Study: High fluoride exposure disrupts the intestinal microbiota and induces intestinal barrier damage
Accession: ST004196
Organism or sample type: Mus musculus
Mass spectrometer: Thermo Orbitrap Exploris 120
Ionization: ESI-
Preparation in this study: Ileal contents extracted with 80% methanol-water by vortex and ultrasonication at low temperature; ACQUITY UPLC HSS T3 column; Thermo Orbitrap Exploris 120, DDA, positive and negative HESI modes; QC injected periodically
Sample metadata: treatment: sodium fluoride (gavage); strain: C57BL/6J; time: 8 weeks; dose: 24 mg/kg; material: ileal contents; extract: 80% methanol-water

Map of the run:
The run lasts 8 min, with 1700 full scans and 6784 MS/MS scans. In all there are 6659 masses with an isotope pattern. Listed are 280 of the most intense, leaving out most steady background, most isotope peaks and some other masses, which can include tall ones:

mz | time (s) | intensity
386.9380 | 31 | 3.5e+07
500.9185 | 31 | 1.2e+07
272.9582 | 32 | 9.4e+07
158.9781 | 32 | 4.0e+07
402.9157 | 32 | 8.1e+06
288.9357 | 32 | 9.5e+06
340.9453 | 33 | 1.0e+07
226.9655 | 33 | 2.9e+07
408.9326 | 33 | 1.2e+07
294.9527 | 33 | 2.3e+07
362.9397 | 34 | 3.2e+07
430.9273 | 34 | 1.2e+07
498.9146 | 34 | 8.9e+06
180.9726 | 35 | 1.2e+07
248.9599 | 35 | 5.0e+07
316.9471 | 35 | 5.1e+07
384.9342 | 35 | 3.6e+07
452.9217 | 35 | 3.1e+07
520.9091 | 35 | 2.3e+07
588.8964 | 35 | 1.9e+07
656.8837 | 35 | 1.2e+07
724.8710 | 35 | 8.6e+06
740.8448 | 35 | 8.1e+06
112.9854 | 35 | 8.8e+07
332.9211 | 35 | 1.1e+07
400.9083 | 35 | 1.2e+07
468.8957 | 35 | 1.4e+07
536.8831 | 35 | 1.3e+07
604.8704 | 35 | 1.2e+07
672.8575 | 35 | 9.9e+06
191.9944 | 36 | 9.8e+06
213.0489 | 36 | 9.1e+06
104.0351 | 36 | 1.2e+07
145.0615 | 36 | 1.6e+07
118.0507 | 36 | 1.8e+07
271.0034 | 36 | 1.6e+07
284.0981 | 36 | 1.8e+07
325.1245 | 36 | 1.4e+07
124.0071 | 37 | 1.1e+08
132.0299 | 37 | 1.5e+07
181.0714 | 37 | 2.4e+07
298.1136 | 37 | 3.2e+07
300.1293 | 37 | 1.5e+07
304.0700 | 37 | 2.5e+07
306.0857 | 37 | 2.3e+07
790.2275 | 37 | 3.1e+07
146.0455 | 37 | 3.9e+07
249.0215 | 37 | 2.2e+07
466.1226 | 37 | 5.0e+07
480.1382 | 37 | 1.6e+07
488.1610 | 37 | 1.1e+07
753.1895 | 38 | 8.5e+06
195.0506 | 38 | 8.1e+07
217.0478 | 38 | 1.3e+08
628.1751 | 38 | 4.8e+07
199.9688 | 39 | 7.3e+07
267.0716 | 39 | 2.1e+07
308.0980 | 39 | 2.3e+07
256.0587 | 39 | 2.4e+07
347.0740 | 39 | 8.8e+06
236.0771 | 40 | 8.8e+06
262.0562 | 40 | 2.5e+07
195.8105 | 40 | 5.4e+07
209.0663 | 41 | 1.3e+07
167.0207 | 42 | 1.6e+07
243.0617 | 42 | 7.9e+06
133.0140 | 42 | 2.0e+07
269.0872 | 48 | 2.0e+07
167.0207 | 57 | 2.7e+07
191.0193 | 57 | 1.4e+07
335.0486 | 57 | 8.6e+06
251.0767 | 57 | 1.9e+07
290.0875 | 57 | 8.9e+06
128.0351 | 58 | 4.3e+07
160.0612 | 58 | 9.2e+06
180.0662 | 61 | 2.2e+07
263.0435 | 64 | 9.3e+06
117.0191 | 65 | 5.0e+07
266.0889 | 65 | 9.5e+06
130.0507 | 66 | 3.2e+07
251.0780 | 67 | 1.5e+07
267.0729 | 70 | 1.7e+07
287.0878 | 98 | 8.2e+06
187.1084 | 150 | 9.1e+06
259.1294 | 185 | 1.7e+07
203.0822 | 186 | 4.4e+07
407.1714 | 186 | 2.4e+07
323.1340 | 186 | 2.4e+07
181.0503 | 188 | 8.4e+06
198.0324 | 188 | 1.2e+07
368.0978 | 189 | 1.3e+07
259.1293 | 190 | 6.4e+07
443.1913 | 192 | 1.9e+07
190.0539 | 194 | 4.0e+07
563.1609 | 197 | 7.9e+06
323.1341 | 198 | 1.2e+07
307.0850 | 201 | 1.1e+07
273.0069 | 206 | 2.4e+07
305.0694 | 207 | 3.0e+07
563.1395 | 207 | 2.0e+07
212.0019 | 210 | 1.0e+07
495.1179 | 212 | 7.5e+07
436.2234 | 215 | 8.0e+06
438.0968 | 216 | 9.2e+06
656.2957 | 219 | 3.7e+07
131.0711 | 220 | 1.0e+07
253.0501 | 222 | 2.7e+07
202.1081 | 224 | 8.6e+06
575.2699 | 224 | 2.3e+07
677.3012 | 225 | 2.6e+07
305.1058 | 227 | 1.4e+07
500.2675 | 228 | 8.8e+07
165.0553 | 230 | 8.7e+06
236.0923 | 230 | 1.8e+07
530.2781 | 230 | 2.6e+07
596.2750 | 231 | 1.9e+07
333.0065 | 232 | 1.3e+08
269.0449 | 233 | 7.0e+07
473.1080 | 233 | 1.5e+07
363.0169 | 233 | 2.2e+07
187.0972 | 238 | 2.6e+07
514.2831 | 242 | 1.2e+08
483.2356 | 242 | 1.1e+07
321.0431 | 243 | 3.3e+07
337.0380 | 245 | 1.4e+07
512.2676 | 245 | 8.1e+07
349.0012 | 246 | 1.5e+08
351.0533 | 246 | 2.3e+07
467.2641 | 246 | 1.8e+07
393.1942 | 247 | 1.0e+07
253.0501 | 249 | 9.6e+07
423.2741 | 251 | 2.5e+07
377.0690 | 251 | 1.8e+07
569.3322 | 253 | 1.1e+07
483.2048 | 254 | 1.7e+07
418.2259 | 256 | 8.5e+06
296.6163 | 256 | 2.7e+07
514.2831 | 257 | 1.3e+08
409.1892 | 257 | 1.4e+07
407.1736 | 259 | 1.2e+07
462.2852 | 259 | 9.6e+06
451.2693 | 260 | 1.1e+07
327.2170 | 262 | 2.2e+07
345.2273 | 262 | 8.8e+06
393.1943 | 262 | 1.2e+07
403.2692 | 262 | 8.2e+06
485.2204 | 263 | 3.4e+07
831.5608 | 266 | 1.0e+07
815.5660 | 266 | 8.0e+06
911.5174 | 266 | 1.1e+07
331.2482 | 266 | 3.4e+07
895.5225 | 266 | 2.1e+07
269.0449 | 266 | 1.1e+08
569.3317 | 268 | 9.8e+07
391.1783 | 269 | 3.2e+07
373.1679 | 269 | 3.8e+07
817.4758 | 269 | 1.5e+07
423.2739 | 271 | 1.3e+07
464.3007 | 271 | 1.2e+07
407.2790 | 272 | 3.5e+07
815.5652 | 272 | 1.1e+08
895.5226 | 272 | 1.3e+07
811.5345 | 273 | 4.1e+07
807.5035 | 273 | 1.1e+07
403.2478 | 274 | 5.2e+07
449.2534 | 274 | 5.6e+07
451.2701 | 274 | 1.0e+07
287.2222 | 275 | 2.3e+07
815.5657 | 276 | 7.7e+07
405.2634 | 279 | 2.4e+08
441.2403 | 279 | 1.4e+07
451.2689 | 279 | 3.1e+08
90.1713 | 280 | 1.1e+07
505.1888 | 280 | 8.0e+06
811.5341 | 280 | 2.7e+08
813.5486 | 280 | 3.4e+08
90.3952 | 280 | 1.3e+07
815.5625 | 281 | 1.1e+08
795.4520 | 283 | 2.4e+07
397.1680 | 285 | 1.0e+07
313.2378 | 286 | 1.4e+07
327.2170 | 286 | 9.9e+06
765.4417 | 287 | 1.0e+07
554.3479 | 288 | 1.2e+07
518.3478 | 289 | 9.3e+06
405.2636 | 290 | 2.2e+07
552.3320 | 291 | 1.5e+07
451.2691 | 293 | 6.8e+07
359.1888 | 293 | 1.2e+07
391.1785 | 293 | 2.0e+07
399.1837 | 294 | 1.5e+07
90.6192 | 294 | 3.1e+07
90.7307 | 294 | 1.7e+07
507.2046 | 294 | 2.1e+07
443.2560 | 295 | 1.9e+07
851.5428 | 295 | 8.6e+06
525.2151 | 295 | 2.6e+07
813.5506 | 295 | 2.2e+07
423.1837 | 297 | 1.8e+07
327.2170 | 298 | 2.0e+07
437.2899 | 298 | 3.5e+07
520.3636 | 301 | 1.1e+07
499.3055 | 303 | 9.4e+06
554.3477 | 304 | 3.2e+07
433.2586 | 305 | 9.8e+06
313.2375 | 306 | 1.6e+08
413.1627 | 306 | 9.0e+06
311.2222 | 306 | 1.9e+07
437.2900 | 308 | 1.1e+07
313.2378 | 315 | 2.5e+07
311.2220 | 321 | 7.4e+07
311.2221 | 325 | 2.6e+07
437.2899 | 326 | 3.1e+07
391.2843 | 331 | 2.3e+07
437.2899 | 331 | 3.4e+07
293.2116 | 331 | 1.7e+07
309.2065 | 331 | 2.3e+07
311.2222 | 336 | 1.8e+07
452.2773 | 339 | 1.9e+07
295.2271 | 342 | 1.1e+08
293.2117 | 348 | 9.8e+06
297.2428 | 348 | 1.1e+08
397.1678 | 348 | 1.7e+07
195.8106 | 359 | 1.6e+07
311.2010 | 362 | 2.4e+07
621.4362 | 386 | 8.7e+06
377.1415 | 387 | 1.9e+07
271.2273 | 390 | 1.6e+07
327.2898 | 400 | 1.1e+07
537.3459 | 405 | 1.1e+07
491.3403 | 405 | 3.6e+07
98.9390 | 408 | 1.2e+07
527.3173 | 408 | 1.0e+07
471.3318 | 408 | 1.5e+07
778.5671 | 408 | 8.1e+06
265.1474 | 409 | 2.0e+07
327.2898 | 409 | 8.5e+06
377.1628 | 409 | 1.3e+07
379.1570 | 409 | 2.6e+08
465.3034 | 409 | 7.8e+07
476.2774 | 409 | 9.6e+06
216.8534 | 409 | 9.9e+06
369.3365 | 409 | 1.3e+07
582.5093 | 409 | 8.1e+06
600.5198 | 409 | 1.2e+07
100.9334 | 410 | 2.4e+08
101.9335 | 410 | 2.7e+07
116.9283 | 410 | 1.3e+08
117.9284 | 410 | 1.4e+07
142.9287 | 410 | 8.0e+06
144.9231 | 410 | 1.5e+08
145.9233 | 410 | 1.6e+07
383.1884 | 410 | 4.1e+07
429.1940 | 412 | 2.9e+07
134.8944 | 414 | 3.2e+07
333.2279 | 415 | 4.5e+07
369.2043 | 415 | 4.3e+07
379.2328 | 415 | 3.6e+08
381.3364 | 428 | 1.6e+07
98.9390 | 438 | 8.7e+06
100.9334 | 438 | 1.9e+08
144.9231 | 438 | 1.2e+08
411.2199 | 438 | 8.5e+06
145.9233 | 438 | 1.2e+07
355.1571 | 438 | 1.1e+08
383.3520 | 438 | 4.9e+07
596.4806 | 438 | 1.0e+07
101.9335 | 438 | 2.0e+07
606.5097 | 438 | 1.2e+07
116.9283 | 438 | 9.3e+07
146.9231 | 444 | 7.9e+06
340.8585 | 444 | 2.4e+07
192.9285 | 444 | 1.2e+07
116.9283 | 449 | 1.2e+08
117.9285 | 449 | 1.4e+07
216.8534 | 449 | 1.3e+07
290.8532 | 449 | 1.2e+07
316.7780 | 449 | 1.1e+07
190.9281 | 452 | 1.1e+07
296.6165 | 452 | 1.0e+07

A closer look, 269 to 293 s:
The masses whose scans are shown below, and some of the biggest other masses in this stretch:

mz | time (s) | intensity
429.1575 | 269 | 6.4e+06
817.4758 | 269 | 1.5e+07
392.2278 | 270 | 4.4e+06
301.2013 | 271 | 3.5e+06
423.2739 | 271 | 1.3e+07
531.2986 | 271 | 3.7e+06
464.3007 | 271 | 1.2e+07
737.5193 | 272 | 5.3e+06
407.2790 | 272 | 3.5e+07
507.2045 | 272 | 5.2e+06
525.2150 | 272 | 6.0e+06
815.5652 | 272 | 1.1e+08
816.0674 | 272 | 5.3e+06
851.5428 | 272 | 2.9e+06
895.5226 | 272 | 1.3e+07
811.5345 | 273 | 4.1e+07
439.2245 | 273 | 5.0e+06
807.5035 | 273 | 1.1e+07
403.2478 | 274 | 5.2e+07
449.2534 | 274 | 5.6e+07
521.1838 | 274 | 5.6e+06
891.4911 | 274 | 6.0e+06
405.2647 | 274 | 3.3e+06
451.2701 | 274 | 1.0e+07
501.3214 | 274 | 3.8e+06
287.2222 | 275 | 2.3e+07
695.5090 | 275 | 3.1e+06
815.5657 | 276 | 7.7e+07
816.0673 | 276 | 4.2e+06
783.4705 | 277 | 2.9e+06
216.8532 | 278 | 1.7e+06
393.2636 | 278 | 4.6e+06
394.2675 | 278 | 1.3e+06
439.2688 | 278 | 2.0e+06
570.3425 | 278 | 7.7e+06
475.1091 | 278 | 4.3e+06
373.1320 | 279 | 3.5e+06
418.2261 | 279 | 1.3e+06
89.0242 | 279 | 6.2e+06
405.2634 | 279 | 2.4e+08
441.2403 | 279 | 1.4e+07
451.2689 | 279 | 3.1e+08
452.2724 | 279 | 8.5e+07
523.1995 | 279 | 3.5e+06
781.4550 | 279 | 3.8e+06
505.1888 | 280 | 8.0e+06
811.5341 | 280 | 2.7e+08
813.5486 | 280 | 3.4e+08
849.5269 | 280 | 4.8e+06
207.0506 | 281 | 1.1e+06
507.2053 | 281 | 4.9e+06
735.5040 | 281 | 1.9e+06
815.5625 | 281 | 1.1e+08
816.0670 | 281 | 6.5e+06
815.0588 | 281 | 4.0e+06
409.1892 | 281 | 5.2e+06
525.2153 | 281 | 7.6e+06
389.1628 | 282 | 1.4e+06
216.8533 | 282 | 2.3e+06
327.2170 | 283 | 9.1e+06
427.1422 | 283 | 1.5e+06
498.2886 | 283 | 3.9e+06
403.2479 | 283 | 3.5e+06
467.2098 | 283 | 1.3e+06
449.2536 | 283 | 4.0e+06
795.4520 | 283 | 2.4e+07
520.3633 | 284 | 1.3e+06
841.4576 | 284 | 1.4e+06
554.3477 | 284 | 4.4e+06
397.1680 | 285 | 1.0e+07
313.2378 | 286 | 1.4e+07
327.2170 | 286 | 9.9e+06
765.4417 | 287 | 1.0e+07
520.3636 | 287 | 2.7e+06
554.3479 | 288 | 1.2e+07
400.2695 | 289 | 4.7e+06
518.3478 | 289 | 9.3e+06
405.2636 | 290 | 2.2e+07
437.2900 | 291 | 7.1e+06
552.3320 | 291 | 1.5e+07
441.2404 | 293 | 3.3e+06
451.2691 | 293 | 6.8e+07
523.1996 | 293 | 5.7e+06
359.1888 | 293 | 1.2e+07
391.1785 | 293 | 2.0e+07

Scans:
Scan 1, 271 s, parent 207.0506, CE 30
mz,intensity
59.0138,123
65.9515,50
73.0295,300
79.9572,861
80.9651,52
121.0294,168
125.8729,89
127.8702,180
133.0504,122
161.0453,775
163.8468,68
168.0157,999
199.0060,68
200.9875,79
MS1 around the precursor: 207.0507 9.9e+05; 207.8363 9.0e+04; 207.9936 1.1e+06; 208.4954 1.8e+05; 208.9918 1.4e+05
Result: Ion formula C7H11O7-; adduct and structure open. Much of the strong signal is not assigned to this ion.

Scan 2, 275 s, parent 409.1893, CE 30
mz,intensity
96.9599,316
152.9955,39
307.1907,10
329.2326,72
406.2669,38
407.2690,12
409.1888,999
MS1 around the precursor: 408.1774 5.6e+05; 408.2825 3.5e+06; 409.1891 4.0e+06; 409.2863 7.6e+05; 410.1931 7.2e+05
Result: C18H33O8S-; most likely C18H34O8S as [M-H]-. No structure assigned.
Ranked candidates for C18H34O8S [M-H]-: O=C(O)CCCCCCCCC(CCCCCCCC(=O)O)OS(=O)(=O)O (in silico) 0.08; O=C(O)CCCCCCCCCCCCCCCC(OS(=O)(=O)O)C(=O)O (in silico) 0.04; other 0.88
Peak assignments: 96.9599 HO4S-; 329.2326 C18H33O5-; 409.1888 precursor

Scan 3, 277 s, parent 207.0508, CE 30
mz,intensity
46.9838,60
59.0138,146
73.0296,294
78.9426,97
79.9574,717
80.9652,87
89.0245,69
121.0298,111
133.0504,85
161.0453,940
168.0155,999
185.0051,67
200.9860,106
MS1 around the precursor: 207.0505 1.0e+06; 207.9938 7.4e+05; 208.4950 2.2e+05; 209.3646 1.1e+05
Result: Ion formula C7H11O7-; adduct and structure open. Much of the strong signal is not assigned to this ion.

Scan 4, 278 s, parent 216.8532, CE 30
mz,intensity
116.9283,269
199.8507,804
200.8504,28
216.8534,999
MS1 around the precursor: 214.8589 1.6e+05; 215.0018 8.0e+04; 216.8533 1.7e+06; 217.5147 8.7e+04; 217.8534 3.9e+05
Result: Reads as inorganic or metal-containing ion.

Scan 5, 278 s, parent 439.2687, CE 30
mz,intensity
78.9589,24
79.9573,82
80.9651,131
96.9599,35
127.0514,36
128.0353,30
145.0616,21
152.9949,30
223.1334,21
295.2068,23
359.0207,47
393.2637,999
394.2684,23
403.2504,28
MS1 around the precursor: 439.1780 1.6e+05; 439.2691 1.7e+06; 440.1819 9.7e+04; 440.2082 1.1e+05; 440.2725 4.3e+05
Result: Ion formula probably C24H39O7-. Class: Steroids and steroid derivatives.
Peak assignments: 393.2637 C23H37O5-

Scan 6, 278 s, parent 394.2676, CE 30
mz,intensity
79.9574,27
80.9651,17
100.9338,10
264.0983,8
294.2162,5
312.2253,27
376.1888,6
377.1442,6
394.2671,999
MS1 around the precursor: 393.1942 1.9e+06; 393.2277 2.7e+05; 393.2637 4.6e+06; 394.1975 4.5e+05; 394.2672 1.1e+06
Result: Ion formula probably C23H37O5-. What was isolated is the M+1 isotope of that ion.

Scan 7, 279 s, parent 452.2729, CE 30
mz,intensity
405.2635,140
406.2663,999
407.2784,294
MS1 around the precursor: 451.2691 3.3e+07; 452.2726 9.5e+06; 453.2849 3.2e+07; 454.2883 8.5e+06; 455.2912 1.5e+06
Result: Ion formula C25H39O7-; adduct and structure open. What was isolated is the M+1 isotope of that ion.

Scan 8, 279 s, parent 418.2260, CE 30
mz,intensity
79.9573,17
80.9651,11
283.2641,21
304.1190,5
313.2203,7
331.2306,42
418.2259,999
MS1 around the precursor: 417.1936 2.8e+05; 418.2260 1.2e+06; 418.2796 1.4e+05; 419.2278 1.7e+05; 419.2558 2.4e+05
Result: Formula candidates: C20H36NO6S- 0.80. If right, neutral C20H37NO6S, [M-H]-. Assuming C20H36NO6S-: assigned ions: 331.2306 C18H35O3S-, 313.2203 C18H33O2S-, 283.2641 C18H35O2-, 80.9651 HO3S-.

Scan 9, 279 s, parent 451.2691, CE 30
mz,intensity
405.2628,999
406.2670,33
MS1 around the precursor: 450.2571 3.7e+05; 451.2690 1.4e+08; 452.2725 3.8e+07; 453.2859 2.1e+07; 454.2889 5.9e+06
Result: Ion formula C25H39O7-; adduct and structure open.
Peak assignments: 405.2628 C24H37O5-

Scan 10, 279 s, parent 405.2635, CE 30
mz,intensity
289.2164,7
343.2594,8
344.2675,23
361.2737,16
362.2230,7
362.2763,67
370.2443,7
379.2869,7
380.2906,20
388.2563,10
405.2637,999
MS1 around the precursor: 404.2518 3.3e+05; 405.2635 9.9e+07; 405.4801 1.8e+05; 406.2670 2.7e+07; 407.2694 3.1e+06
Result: Elutes with scan 9, and the two masses fit one molecule, C24H38O5, as [M+HCOO]- there and [M-H]- here. So this ion is probably C24H37O5-.

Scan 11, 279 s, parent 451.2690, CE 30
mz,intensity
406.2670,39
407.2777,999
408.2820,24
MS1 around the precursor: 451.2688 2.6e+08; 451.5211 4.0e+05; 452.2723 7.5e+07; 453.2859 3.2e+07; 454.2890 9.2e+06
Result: Ion formula probably C25H39O7-.

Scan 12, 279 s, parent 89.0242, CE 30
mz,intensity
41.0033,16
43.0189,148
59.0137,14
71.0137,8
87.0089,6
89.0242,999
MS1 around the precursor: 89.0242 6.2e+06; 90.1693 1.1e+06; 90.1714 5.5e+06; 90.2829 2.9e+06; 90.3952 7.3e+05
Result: Ion formula C3H5O3-; adduct and structure open. May be an in-source fragment.
Peak assignments: 41.0033 C2HO-; 43.0189 C2H3O-; 59.0137 C2H3O2-; 71.0137 C3H3O2-; 89.0242 precursor

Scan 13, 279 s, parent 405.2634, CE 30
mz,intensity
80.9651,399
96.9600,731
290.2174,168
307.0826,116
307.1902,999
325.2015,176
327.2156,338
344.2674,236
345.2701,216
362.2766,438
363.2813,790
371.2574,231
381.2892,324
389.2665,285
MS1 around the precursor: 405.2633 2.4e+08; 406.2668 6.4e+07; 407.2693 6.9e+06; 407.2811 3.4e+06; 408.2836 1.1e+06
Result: Appears at about the same time as scan 9, and the two masses fit one molecule, C24H38O5, as [M+HCOO]- there and [M-H]- here. That would make the ion C24H37O5-.

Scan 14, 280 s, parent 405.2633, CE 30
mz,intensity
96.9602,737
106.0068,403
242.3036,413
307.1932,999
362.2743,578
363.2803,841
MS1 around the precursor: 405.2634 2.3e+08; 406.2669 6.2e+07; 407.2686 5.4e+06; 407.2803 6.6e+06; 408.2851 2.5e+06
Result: Comes out with scan 9, and together they fit one molecule, C24H38O5, as [M+HCOO]- there and [M-H]- here. That would make the ion C24H37O5-.

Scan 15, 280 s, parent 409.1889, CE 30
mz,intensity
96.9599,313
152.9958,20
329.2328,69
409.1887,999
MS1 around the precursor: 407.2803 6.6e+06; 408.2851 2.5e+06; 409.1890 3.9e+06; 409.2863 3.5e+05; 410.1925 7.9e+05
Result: C18H33O8S-; most likely C18H34O8S as [M-H]-. No structure assigned.
Ranked candidates for C18H34O8S [M-H]-: O=C(O)CCCCCCCCC(CCCCCCCC(=O)O)OS(=O)(=O)O (in silico) 0.08; O=C(O)CCCCCCCCCCCCCCCC(OS(=O)(=O)O)C(=O)O (in silico) 0.04; other 0.88
Peak assignments: 96.9599 HO4S-; 329.2328 C18H33O5-; 409.1887 precursor

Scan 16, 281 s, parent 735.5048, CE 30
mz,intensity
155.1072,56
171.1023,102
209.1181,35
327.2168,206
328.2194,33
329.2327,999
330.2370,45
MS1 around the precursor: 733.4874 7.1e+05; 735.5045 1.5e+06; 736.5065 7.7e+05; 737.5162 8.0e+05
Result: Fragments with one fitting formula: 171.1023 C9H15O3-, 155.1072 C9H15O2-. Formula candidates: C43H67N4O6- 0.30.

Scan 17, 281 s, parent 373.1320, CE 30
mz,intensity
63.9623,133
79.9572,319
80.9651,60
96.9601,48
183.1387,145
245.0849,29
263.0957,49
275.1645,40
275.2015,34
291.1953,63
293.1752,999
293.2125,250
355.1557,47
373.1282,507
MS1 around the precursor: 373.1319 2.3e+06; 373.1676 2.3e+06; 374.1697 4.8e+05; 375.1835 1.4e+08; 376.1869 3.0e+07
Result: Losses from the precursor: SO3 to 293.1752. Formula candidates: C17H25O7S- 0.64. If right, neutral C17H26O7S, [M-H]-. Assuming C17H25O7S-: fragment formulas: 293.1752 C17H25O4-, 263.0957 C11H19O5S-, 183.1387 C11H19O2-, 96.9601 HO4S-, 80.9651 HO3S-. The spectrum may be mixed.

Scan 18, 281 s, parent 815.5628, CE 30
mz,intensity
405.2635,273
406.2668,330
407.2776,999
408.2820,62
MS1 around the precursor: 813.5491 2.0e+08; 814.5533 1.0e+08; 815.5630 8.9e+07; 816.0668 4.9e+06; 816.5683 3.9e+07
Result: Ion formula probably C48H79O10-.

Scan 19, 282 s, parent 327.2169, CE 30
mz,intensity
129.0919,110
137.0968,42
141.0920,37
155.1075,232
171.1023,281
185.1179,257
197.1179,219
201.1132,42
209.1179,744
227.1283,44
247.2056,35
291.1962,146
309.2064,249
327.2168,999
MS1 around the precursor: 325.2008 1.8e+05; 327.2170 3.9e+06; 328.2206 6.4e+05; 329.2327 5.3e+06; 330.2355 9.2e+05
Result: Ion formula C18H31O5-; adduct and structure open.
Peak assignments: 129.0919 C7H13O2-; 137.0968 C9H13O-; 141.0920 C8H13O2-; 155.1075 C9H15O2-; 171.1023 C9H15O3-; 185.1179 C10H17O3-; 197.1179 C11H17O3-; 201.1132 C10H17O4-; 209.1179 C12H17O3-; 227.1283 C12H19O4-; 247.2056 C17H27O-; 291.1962 C18H27O3-; 309.2064 C18H29O4-; 327.2168 precursor

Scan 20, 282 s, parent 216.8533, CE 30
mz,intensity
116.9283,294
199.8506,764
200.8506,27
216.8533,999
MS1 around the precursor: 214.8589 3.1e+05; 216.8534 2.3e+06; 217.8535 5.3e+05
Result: Reads as inorganic or metal-containing ion.

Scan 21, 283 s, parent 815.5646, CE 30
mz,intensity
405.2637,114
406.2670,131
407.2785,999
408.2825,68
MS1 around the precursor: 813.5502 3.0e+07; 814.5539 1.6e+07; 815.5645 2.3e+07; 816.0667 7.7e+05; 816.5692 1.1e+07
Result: Ion formula probably C48H79O10-.
Peak assignments: 405.2637 C24H37O5-; 407.2785 C24H39O5-

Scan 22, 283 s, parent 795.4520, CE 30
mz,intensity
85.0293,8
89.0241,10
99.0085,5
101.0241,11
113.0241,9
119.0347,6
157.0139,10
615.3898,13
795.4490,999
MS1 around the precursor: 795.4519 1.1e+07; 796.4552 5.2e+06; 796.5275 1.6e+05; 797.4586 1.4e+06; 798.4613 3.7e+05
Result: C42H67O14-; most likely C42H68O14 as [M-H]-. No structure assigned. Class: Prenol lipids.
Peak assignments: 85.0293 C4H5O2-; 89.0241 C3H5O3-; 99.0085 C4H3O3-; 101.0241 C4H5O3-; 113.0241 C5H5O3-; 119.0347 C4H7O4-; 157.0139 C6H5O5-; 615.3898 C36H55O8-; 795.4490 precursor

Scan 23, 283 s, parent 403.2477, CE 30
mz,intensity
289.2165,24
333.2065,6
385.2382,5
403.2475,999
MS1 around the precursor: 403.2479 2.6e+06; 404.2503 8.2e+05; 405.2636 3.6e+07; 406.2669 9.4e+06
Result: C24H35O5-; most likely C24H36O5 as [M-H]-. No structure assigned.
Ranked candidates for C24H36O5 [M-H]-: 7beta-hydroxy-3,12-dioxo-5beta-cholan-24-oate, CC(CCC(=O)O)C1CCC2C3C(O)CC4CC(=O)CCC4(C)C3CC(=O)C12C 0.12; other 0.88
Peak assignments: 289.2165 C19H29O2-; 333.2065 C20H29O4-; 385.2382 C24H33O4-; 403.2475 precursor

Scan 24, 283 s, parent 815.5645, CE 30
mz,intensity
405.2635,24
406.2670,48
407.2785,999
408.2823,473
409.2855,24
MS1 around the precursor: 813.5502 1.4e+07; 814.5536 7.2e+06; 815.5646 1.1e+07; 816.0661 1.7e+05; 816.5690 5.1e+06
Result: Ion formula C48H79O10-; adduct and structure open.
Peak assignments: 407.2785 C24H39O5-

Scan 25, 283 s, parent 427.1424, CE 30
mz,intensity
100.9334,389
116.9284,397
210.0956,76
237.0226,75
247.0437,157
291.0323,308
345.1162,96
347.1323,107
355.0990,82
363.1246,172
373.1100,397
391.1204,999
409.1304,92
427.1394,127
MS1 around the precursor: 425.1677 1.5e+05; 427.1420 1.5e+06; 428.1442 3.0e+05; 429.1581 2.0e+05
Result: Losses from the precursor: 2 H2O to 391.1204, 3 H2O to 373.1100.

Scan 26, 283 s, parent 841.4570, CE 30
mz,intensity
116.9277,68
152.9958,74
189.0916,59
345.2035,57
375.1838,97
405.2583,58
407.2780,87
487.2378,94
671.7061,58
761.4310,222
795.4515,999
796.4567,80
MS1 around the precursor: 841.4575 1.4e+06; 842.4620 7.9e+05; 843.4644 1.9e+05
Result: Elutes with scan 22, and together they fit one molecule, C42H68O14, as [M-H]- there and [M+HCOO]- here. The ion is then C43H69O16-.
Peak assignments: 189.0916 C12H13O2-; 405.2583 C31H33-; 487.2378 C20H39O13-; 761.4310 C38H65O15-; 795.4515 C42H67O14-

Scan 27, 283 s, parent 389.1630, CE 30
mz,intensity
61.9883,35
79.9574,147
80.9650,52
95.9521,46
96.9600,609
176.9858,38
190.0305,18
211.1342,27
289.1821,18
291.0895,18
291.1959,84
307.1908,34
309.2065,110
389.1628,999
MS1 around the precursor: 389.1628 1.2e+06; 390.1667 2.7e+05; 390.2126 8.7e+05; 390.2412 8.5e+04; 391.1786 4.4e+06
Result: C18H29O7S-; most likely C18H30O7S as [M-H]-. No structure assigned.
Peak assignments: 80.9650 HO3S-; 96.9600 HO4S-; 176.9858 C5H5O5S-; 211.1342 C12H19O3-; 291.1959 C18H27O3-; 307.1908 C18H27O4-; 309.2065 C18H29O4-; 389.1628 precursor

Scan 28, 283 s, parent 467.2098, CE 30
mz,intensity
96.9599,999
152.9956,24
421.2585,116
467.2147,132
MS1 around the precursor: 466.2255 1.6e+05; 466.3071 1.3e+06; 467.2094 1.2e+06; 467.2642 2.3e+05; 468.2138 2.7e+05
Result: Ion formula probably C24H35O7S-. Class: Steroids and steroid derivatives.
Peak assignments: 96.9599 HO4S-; 467.2147 precursor

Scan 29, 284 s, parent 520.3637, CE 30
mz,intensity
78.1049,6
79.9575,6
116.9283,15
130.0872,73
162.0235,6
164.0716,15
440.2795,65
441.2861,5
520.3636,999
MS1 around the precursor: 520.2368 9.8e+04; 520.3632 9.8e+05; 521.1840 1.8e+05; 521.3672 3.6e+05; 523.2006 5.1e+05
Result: C30H50NO6-; most likely C30H51NO6 as [M-H]-. No structure assigned. Class: Steroids and steroid derivatives. A better scan would help confirm this.
Ranked candidates for C30H51NO6 [M-H]-: Leucocholic acid, CC(C)CC(NC(=O)CCC(C)C1CCC2C3C(O)CC4CC(O)CCC4(C)C3CC(O)C12C)C(=O)O 0.16; CC(C)CC(NC(=O)CCC(C)C1CCC2C3C(O)C(O)C4CC(O)CCC4(C)C3CCC12C)C(=O)O (in silico) 0.04; CC(CCC(=O)NCCCCCC(=O)O)C1CCC2C3C(O)CC4CC(O)CCC4(C)C3CC(O)C12C 0.03; Ile-CA, CCC(C)C(NC(=O)CCC(C)C1CCC2C3C(O)CC4CC(O)CCC4(C)C3CC(O)C12C)C(=O)O 0.03; other 0.74
Peak assignments: 130.0872 C6H12NO2-; 164.0716 C9H10NO2-; 440.2795 C27H38NO4-; 520.3636 precursor

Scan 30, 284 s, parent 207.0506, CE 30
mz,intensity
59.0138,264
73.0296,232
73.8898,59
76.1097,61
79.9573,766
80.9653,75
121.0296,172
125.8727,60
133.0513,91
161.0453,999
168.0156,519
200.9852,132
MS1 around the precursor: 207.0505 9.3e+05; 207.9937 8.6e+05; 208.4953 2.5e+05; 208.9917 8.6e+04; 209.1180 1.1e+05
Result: Ion formula C7H11O7-; adduct and structure open.

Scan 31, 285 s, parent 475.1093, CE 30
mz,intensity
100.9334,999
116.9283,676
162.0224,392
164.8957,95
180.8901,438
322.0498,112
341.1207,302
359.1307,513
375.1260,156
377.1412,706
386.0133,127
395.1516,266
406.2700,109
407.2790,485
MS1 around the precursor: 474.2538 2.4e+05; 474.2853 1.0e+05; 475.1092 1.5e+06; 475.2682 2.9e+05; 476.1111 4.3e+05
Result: Losses from the precursor: SO3 to 395.1516.

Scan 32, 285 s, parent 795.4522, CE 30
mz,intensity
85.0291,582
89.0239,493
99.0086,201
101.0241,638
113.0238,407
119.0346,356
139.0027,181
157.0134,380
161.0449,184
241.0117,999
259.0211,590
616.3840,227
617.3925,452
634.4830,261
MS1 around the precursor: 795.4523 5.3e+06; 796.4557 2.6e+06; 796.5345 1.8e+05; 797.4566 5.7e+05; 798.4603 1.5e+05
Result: C42H67O14-; most likely C42H68O14 as [M-H]-. No structure assigned.

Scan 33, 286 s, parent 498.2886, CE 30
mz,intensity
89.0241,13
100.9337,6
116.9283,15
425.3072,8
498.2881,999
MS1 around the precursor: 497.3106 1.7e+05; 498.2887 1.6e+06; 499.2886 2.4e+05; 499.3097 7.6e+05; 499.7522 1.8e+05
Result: Ion formula probably C26H44NO6S-.

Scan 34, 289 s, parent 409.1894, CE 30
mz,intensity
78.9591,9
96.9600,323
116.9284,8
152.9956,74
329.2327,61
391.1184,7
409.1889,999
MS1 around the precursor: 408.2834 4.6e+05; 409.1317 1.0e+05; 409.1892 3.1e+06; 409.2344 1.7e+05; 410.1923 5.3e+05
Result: C18H33O8S-; most likely C18H34O8S as [M-H]-. No structure assigned.
Ranked candidates for C18H34O8S [M-H]-: O=C(O)CCCCCCCCC(CCCCCCCC(=O)O)OS(=O)(=O)O (in silico) 0.08; O=C(O)CCCCCCCCCCCCCCCC(OS(=O)(=O)O)C(=O)O (in silico) 0.04; other 0.88
Peak assignments: 96.9600 HO4S-; 329.2327 C18H33O5-; 409.1889 precursor

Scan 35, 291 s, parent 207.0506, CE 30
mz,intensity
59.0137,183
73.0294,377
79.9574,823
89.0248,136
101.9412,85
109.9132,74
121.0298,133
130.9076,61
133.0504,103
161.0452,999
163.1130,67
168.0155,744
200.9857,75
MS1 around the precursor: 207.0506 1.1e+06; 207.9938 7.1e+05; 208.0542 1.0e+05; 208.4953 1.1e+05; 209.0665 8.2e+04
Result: Ion formula C7H11O7-; adduct and structure open.
Peak assignments: 59.0137 C2H3O2-; 73.0294 C3H5O2-; 89.0248 C3H5O3-; 133.0504 C5H9O4-; 161.0452 C6H9O5-

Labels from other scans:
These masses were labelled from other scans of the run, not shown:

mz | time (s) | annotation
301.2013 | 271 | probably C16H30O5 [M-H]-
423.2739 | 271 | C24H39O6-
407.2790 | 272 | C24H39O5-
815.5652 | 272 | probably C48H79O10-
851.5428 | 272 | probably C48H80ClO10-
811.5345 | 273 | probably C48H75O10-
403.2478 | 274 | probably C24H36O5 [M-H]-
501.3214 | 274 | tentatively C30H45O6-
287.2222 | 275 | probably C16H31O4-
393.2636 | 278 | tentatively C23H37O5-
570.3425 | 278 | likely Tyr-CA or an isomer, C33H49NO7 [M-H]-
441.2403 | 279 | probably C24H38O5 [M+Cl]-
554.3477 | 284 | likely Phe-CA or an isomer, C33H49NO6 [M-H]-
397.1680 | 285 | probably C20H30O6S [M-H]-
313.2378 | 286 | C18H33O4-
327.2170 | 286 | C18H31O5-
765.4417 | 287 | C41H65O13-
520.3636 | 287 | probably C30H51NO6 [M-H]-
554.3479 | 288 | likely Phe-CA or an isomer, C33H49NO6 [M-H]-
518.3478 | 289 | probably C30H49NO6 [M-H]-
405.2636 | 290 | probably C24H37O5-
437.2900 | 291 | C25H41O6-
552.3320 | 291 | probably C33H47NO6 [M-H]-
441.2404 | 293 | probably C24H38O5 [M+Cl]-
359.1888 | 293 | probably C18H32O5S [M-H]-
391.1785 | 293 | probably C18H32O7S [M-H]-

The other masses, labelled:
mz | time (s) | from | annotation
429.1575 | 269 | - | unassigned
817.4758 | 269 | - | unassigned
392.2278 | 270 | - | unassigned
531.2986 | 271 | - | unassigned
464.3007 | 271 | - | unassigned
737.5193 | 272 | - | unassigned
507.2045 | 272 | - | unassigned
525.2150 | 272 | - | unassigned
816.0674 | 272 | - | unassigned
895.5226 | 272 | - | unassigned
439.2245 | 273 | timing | probably [M+Cl]- of the molecule that gives 403.2478 (C24H36O5)
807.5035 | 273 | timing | probably [2M-H]- of the molecule that gives 403.2478 (C24H36O5)
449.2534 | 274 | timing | probably [M+HCOO]- of the molecule that gives 403.2478 (C24H36O5)
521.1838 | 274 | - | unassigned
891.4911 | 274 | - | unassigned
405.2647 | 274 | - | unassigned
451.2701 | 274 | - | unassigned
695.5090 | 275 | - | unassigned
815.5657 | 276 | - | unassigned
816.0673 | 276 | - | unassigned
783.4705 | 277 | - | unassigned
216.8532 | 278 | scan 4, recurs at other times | probably an inorganic or metal-containing ion (perhaps background, or a peak's tail)
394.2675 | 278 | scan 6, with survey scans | probably an isotope peak of 393.2636
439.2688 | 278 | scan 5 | tentatively C24H39O7-
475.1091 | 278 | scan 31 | unassigned
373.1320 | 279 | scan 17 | unassigned
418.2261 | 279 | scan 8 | unassigned
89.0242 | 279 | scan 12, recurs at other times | C3H5O3- (perhaps background, or a peak's tail)
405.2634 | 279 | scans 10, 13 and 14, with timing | probably [M-H]- of the molecule that gives 441.2403 (C24H38O5)
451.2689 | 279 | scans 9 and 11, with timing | probably [M+HCOO]- of the molecule that gives 441.2403 (C24H38O5)
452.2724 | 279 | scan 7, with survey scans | probably an isotope peak of 451.2689
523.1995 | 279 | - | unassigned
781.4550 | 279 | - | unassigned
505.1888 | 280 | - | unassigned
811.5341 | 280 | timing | probably [2M-H]- of the molecule that gives 441.2403 (C24H38O5)
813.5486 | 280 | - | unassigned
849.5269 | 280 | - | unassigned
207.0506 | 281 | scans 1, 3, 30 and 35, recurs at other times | probably C7H11O7- (the spectrum may be mixed) (perhaps background, or a peak's tail)
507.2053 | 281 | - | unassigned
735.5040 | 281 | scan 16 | unassigned
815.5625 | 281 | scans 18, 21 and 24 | tentatively C48H79O10-
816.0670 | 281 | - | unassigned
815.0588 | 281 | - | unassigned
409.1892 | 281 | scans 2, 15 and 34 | probably C18H34O8S [M-H]-
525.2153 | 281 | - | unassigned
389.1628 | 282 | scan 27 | probably C18H30O7S [M-H]-
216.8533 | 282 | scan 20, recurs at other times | probably an inorganic or metal-containing ion (perhaps background, or a peak's tail)
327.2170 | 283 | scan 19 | C18H31O5-
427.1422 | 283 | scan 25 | unassigned
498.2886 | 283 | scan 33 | tentatively C26H44NO6S-
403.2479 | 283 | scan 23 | probably C24H36O5 [M-H]-
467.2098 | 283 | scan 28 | tentatively C24H35O7S-
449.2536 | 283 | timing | probably [M+HCOO]- of the molecule that gives 403.2479 (C24H36O5)
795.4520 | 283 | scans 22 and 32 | probably C42H68O14 [M-H]-
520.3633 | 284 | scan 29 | probably C30H51NO6 [M-H]-
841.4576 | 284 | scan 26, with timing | probably [M+HCOO]- of the molecule that gives 795.4520 (C42H68O14)
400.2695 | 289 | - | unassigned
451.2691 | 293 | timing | probably [M+HCOO]- of the molecule that gives 441.2404 (C24H38O5)
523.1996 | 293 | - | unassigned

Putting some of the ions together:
- At 274 s, 4 masses probably come from one molecule, C24H36O5: 403.2478 [M-H]-, 449.2534 [M+HCOO]-, 439.2245 [M+Cl]- and 807.5035 [2M-H]-.
- At 279 s, 4 masses probably come from one molecule, C24H38O5: 441.2403 [M+Cl]-, 405.2634 [M-H]-, 451.2689 [M+HCOO]- and 811.5341 [2M-H]-.
- At 283 s, 2 masses probably come from one molecule, C24H36O5: 403.2479 [M-H]- and 449.2536 [M+HCOO]-.
- At 283 s, 2 masses probably come from one molecule, C42H68O14: 795.4520 [M-H]- and 841.4576 [M+HCOO]-.
- At 293 s, 2 masses probably come from one molecule, C24H38O5: 441.2404 [M+Cl]- and 451.2691 [M+HCOO]-.